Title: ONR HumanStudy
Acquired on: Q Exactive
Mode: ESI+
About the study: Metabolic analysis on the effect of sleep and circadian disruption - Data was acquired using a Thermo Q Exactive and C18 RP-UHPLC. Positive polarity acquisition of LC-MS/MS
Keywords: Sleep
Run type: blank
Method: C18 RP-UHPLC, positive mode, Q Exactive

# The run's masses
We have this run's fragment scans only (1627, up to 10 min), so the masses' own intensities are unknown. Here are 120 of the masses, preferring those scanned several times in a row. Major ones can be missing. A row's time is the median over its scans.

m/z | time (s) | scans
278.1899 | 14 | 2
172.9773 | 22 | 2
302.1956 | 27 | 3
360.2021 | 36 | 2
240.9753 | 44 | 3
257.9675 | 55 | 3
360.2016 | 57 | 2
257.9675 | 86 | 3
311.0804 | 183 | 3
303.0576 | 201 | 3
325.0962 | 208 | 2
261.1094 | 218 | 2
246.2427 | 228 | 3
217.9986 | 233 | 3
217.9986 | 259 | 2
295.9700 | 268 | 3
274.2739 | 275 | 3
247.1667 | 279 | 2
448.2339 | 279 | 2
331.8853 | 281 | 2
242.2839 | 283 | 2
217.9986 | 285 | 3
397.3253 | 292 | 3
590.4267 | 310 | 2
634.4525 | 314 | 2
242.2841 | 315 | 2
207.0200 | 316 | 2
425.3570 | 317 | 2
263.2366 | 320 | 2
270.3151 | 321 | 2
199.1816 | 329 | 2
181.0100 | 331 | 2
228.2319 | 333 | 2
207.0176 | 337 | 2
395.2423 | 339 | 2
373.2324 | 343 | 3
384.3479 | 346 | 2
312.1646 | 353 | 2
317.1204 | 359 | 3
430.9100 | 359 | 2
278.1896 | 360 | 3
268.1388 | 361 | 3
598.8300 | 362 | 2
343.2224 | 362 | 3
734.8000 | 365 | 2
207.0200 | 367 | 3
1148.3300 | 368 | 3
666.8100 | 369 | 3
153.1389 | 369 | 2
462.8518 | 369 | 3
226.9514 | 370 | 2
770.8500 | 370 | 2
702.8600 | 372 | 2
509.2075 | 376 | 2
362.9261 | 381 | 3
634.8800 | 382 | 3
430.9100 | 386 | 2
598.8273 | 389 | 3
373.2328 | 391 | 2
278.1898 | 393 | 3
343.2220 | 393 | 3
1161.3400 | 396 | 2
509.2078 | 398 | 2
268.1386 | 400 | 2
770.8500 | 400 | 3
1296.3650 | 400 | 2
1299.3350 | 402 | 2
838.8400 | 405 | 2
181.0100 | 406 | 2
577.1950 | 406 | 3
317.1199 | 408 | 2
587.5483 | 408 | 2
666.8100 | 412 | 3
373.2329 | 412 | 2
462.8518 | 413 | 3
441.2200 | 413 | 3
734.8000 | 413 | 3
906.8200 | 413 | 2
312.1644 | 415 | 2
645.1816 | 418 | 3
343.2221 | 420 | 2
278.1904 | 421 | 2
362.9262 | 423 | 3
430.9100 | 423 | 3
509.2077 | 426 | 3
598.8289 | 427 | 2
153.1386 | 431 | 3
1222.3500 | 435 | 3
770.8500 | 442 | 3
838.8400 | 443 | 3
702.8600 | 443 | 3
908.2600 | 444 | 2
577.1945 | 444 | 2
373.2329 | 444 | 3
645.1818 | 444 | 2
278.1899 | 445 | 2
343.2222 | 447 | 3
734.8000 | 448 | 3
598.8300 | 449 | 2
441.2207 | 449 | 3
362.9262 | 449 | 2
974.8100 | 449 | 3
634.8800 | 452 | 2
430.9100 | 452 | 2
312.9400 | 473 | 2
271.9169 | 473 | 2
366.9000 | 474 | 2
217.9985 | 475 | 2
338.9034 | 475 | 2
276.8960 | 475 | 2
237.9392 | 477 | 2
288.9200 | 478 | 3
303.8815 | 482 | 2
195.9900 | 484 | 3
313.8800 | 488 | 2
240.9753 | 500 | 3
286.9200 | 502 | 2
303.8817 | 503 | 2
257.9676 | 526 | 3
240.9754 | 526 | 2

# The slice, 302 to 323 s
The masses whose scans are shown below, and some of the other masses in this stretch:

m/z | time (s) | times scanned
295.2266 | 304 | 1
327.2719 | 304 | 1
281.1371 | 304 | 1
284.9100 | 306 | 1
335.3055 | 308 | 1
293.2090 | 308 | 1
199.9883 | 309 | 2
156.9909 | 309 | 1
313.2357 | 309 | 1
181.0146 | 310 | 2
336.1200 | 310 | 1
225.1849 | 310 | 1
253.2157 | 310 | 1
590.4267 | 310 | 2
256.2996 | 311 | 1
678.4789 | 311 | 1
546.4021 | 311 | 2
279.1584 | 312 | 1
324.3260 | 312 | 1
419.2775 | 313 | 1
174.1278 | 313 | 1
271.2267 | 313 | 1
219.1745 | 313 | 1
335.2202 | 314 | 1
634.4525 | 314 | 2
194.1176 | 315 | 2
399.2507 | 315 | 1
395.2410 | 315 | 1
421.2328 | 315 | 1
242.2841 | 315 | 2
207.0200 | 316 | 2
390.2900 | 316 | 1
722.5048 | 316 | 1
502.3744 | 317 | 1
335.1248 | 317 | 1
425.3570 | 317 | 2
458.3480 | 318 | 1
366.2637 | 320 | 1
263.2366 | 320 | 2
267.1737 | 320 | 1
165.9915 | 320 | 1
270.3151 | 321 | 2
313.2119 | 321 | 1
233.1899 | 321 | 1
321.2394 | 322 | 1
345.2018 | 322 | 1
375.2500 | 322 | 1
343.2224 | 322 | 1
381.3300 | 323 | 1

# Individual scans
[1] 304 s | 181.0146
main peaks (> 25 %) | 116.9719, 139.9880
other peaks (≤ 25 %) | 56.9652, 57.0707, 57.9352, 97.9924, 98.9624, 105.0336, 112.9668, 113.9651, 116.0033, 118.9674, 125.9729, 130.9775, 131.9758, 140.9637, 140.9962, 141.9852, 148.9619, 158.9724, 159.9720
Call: Reads as inorganic or metal-containing ion.

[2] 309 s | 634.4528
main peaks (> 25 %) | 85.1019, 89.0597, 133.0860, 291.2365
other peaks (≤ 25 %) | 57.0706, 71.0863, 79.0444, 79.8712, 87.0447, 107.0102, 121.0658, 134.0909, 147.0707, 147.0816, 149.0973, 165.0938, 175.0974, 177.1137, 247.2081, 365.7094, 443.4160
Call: Tentatively Nonoxynol-9, CCCCCCCCCc1ccc(OCCOCCOCCOCCOCCOCCOCCOCCOCCO)cc1 (C33H60O10, [M+NH4]+).
Ranked candidates for C33H60O10 [M+NH4]+:
  Nonoxynol-9, CCCCCCCCCc1ccc(OCCOCCOCCOCCOCCOCCOCCOCCOCCO)cc1: 0.53
  CCCCCCC(C)(C)c1ccc(OCCOCCOCCOCCOCCOCCOCCOCCOCCO)cc1: 0.08
  CCC(C)CC(C)(CC)c1ccc(OCCOCCOCCOCCOCCOCCOCCOCCOCCO)cc1: 0.06
  CCC(C)CCC(CC)c1ccc(OCCOCCOCCOCCOCCOCCOCCOCCOCCO)cc1: 0.06
  other: 0.27
Peak assignments:
  177.1137 C8H17O4+
  175.0974 C8H15O4+
  149.0973 C10H13O+
  147.0816 C10H11O+
  133.0860 C6H13O3+
  121.0658 C8H9O+
  89.0597 C4H9O2+
  87.0447 C4H7O2+
  85.1019 C6H13+
  71.0863 C5H11+
  57.0706 C4H9+

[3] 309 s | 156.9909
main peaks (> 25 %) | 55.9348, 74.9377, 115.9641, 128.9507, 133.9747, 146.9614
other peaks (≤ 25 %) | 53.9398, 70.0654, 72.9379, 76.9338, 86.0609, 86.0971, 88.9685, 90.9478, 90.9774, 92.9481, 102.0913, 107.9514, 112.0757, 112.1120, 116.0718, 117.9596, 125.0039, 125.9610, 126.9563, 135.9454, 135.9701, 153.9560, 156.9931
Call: Reads as inorganic or metal-containing ion.

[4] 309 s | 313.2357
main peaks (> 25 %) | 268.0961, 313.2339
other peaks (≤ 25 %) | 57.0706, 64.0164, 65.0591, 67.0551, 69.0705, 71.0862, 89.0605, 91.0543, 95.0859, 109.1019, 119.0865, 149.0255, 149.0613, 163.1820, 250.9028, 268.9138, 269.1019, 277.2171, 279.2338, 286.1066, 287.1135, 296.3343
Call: Unknown.

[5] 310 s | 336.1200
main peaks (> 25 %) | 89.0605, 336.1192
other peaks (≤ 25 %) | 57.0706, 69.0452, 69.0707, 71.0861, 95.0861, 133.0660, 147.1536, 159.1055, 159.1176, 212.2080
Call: Likely Coumarin 314, CCOC(=O)c1cc2cc3c4c(c2oc1=O)CCCN4CCC3 (C18H19NO4, [M+Na]+). Class: Coumarins and derivatives. Another ion of the same compound would help confirm this.
Peak assignments:
  336.1192 precursor
  159.1176 C12H15+
  133.0660 C9H9O+
  95.0861 C7H11+
  71.0861 C5H11+
  69.0707 C5H9+
  57.0706 C4H9+

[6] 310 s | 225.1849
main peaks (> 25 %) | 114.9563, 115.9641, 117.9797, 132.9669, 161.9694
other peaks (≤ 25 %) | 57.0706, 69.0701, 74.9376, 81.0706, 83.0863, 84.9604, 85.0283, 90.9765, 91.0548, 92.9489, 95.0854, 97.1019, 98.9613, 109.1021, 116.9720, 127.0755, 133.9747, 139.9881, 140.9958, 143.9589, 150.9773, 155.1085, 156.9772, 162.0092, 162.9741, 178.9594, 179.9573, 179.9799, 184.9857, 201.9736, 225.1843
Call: Tentative composition C14H25O2+. The call may need more than this one scan. Much of the strong signal is not assigned to this ion.

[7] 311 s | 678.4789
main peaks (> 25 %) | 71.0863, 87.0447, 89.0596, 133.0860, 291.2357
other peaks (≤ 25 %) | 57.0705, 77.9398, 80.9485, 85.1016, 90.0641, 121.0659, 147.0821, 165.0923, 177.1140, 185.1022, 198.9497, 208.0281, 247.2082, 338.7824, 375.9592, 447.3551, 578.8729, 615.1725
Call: Ion C35H68NO11+, likely [M+NH4]+ of C35H64O11; structure open. Class: Phenol ethers.
Ranked candidates for C35H64O11 [M+NH4]+:
  CCCCCCCCCc1ccc(OCCOCCOCCOCCOCCOCCOCCOCCOCCOCCO)cc1: 0.29
  CCCCCCC(C)(C)c1ccc(OCCOCCOCCOCCOCCOCCOCCOCCOCCOCCO)cc1: 0.14
  CC(C)C(C)CC(C)(C)c1ccc(OCCOCCOCCOCCOCCOCCOCCOCCOCCOCCO)cc1: 0.06
  CC(C)CCCCCCc1ccc(OCCOCCOCCOCCOCCOCCOCCOCCOCCOCCO)cc1: 0.03
  other: 0.48
Peak assignments:
  165.0923 C10H13O2+
  133.0860 C6H13O3+
  121.0659 C8H9O+
  89.0596 C4H9O2+
  87.0447 C4H7O2+
  85.1016 C6H13+
  71.0863 C5H11+
  57.0705 C4H9+

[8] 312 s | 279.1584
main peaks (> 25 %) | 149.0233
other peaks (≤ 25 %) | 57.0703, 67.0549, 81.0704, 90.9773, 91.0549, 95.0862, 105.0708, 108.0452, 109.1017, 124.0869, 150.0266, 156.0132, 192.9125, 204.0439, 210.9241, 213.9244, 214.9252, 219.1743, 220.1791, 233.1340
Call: [M+H]+ of C16H22O4; a weak lead is Dibutyl phthalate, CCCCOC(=O)c1ccccc1C(=O)OCCCC or something close to it. Class: Benzene and substituted derivatives.
Ranked candidates for C16H22O4 [M+H]+:
  Dibutyl phthalate, CCCCOC(=O)c1ccccc1C(=O)OCCCC: 0.12
  2-O-butan-2-yl 1-O-butyl benzene-1,2-dicarboxylate, CCCCOC(=O)c1ccccc1C(=O)OC(C)CC: 0.09
  Octyl hydrogen phthalate, CCCCCCCCOC(=O)c1ccccc1C(=O)O: 0.06
  1-O-butyl 2-O-tert-butyl benzene-1,2-dicarboxylate, CCCCOC(=O)c1ccccc1C(=O)OC(C)(C)C: 0.05
  other: 0.68
Peak assignments:
  149.0233 C8H5O3+
  105.0708 C8H9+
  95.0862 C7H11+
  91.0549 C7H7+
  81.0704 C6H9+
  57.0703 C4H9+

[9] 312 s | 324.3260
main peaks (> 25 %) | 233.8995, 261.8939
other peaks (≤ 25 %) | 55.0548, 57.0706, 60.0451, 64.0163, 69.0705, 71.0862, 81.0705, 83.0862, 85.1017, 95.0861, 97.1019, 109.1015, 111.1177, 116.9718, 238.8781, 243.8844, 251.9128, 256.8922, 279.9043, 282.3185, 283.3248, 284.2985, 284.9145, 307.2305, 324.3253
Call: Unknown.

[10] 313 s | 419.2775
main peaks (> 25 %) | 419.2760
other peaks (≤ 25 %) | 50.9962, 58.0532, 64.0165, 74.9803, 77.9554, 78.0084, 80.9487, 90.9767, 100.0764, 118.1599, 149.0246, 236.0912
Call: Tentative composition C23H40NaO5+. Another ion of the same compound would help confirm this.

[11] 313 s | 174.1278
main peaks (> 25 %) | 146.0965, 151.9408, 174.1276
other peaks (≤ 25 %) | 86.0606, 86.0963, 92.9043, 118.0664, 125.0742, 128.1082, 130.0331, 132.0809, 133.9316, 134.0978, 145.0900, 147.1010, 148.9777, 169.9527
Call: Mass differences fit C2H4 to 146.0965, C3H6 to 132.0809, C4H8 to 118.0664.

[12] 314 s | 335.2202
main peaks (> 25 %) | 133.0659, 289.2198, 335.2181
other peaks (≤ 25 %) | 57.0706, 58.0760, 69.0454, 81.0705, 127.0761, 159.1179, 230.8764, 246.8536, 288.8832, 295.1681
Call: Tentative composition C18H32NaO4+. This scan alone may not settle the call.

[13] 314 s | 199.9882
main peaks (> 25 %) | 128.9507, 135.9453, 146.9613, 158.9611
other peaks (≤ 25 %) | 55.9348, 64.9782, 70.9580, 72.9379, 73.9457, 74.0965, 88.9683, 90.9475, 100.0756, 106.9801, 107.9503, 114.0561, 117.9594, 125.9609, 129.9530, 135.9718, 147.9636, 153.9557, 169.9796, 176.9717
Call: Reads as inorganic or metal-containing ion.

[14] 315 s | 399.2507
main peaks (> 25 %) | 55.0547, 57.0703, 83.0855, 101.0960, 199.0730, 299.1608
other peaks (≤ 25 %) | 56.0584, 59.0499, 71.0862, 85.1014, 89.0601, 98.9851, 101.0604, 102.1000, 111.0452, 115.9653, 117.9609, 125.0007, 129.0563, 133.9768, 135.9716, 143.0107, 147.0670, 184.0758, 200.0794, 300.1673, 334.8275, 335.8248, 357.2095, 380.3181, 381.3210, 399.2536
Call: Tri(butoxyethyl)phosphate, CCCCOCCOP(=O)(OCCOCCCC)OCCOCCCC; C18H39O7P, [M+H]+. No standard was run. Class: Organic phosphoric acids and derivatives.
Ranked candidates for C18H39O7P [M+H]+:
  Tri(butoxyethyl)phosphate, CCCCOCCOP(=O)(OCCOCCCC)OCCOCCCC: 0.94
  other: 0.06
Peak assignments:
  399.2536 precursor
  299.1608 C12H28O6P+ (piece *OP(=O)(OCCOCCCC)OCCOCCCC)
  199.0730 C6H16O5P+
  143.0107 C2H8O5P+
  111.0452 C6H7O2+
  101.0960 C6H13O+ (piece *CCOCCCC)
  101.0604 C5H9O2+
  98.9851 H4O4P+
  85.1014 C6H13+
  83.0855 C6H11+
  71.0862 C5H11+
  59.0499 C3H7O+
  57.0703 C4H9+ (piece *CCCC)
  55.0547 C4H7+

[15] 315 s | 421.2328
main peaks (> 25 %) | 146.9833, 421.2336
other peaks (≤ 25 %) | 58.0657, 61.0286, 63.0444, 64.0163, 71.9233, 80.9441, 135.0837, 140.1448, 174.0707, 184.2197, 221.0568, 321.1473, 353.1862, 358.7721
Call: Comes out with scan 14, and together they fit one molecule, C18H39O7P, as [M+H]+ there and [M+Na]+ here. Likely Tri(butoxyethyl)phosphate, CCCCOCCOP(=O)(OCCOCCCC)OCCOCCCC or a close isomer (C18H39O7P, [M+Na]+).

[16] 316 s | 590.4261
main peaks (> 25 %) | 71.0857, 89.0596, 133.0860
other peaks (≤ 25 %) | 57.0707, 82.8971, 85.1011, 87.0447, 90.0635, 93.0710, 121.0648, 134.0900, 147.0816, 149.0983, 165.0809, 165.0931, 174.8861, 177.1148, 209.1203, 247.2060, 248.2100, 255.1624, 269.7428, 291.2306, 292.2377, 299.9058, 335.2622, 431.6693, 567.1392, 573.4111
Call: [M+NH4]+ of C31H56O9; a weak lead is CCCCCCCCCc1ccc(OCCOCCOCCOCCOCCOCCOCCOCCO)cc1 or something close to it. Class: Phenol ethers.
Ranked candidates for C31H56O9 [M+NH4]+:
  CCCCCCCCCc1ccc(OCCOCCOCCOCCOCCOCCOCCOCCO)cc1: 0.42
  CCCCCCC(C)(C)c1ccc(OCCOCCOCCOCCOCCOCCOCCOCCO)cc1: 0.07
  CCC(C)CCC(CC)c1ccc(OCCOCCOCCOCCOCCOCCOCCOCCO)cc1: 0.03
  other: 0.48
Peak assignments:
  291.2306 C19H31O2+
  247.2060 C17H27O+
  147.0816 C10H11O+
  121.0648 C8H9O+
  87.0447 C4H7O2+
  85.1011 C6H13+
  71.0857 C5H11+
  57.0707 C4H9+

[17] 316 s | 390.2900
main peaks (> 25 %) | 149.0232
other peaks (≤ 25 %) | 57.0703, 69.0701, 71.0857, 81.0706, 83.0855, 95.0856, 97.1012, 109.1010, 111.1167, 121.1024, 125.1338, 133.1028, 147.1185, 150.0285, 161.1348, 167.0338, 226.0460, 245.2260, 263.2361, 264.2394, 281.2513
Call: No confident match or formula.

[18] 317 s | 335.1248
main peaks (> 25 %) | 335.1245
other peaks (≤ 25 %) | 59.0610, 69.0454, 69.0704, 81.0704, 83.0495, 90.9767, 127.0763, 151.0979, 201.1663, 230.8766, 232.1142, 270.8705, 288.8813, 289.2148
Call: Composition C19H20NaO4+; not identified further. Another ion of the same compound would help confirm this.

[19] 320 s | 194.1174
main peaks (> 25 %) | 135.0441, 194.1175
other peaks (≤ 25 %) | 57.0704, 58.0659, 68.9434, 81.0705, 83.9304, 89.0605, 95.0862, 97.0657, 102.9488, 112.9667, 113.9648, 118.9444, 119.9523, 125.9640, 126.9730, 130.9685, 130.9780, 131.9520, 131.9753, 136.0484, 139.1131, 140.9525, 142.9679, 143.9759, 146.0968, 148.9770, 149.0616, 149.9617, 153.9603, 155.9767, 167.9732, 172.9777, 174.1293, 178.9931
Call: Ion C11H16NO2+, likely [M+H]+ of C11H15NO2; structure open.

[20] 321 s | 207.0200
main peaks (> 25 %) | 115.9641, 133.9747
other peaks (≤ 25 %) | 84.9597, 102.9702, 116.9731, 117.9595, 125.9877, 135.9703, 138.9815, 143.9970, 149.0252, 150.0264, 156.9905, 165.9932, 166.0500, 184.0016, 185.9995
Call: Reads as inorganic or metal-containing ion.

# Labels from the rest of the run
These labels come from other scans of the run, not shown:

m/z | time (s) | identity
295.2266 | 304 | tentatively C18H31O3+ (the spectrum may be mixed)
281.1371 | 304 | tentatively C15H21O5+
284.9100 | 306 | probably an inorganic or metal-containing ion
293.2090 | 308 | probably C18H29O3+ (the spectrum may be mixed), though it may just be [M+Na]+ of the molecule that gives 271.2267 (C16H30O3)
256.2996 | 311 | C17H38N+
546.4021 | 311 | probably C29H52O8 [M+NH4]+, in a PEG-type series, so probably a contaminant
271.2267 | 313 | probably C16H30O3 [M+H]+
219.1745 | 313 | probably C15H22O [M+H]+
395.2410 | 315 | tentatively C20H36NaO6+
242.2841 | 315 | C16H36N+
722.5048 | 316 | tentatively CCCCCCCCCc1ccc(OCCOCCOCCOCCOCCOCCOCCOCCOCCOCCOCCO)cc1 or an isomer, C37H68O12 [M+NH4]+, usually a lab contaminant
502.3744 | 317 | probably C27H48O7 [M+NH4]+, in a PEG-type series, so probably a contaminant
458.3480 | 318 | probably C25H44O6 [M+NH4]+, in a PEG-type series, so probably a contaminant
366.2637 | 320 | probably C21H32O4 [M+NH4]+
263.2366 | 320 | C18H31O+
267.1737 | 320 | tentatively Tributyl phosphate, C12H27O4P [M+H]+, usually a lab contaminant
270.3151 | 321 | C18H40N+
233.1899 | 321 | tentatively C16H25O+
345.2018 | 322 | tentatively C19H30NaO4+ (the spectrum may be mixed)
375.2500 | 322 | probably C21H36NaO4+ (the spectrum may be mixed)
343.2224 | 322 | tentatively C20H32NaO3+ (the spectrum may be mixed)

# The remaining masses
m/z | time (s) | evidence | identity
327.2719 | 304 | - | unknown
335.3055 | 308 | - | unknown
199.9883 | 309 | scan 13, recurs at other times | probably an inorganic or metal-containing ion (perhaps background, or a peak's tail)
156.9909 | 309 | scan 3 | probably an inorganic or metal-containing ion
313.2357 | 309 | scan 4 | unknown
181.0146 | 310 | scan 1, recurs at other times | probably an inorganic or metal-containing ion (perhaps background, or a peak's tail)
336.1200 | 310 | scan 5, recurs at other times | likely Coumarin 314, C18H19NO4 [M+Na]+, usually a lab contaminant (perhaps background, or a peak's tail)
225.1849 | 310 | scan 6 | tentatively C14H25O2+ (the spectrum may be mixed)
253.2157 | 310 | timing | probably [M+H-H2O]+ of the molecule that gives 271.2267 (C16H30O3)
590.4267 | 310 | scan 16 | tentatively CCCCCCCCCc1ccc(OCCOCCOCCOCCOCCOCCOCCOCCO)cc1 or an isomer, C31H56O9 [M+NH4]+, usually a lab contaminant
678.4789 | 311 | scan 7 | probably C35H64O11 [M+NH4]+, in a PEG-type series, so probably a contaminant
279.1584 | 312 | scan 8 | tentatively Dibutyl phthalate or an isomer, C16H22O4 [M+H]+, usually a lab contaminant
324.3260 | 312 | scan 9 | unknown
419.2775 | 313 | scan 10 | tentatively C23H40NaO5+
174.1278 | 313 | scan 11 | unknown
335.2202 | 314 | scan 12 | tentatively C18H32NaO4+
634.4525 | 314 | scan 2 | tentatively Nonoxynol-9, C33H60O10 [M+NH4]+, usually a lab contaminant
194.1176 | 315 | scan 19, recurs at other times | probably C11H15NO2 [M+H]+ (perhaps background, or a peak's tail)
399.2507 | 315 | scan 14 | Tri(butoxyethyl)phosphate, C18H39O7P [M+H]+, usually a lab contaminant
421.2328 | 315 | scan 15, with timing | probably [M+Na]+ of the molecule that gives 399.2507 (Tri(butoxyethyl)phosphate), usually a lab contaminant
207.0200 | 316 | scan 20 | probably an inorganic or metal-containing ion
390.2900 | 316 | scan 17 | unknown
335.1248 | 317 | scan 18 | probably C19H20NaO4+
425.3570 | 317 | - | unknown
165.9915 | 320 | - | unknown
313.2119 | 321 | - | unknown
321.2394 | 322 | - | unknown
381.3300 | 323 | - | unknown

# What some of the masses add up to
- At 313 s, 2 masses probably come from one molecule, C16H30O3: 271.2267 [M+H]+ and 253.2157 [M+H-H2O]+.
- At 315 s, 2 masses probably come from one molecule, Tri(butoxyethyl)phosphate (C18H39O7P), usually a lab contaminant: 399.2507 [M+H]+ and 421.2328 [M+Na]+.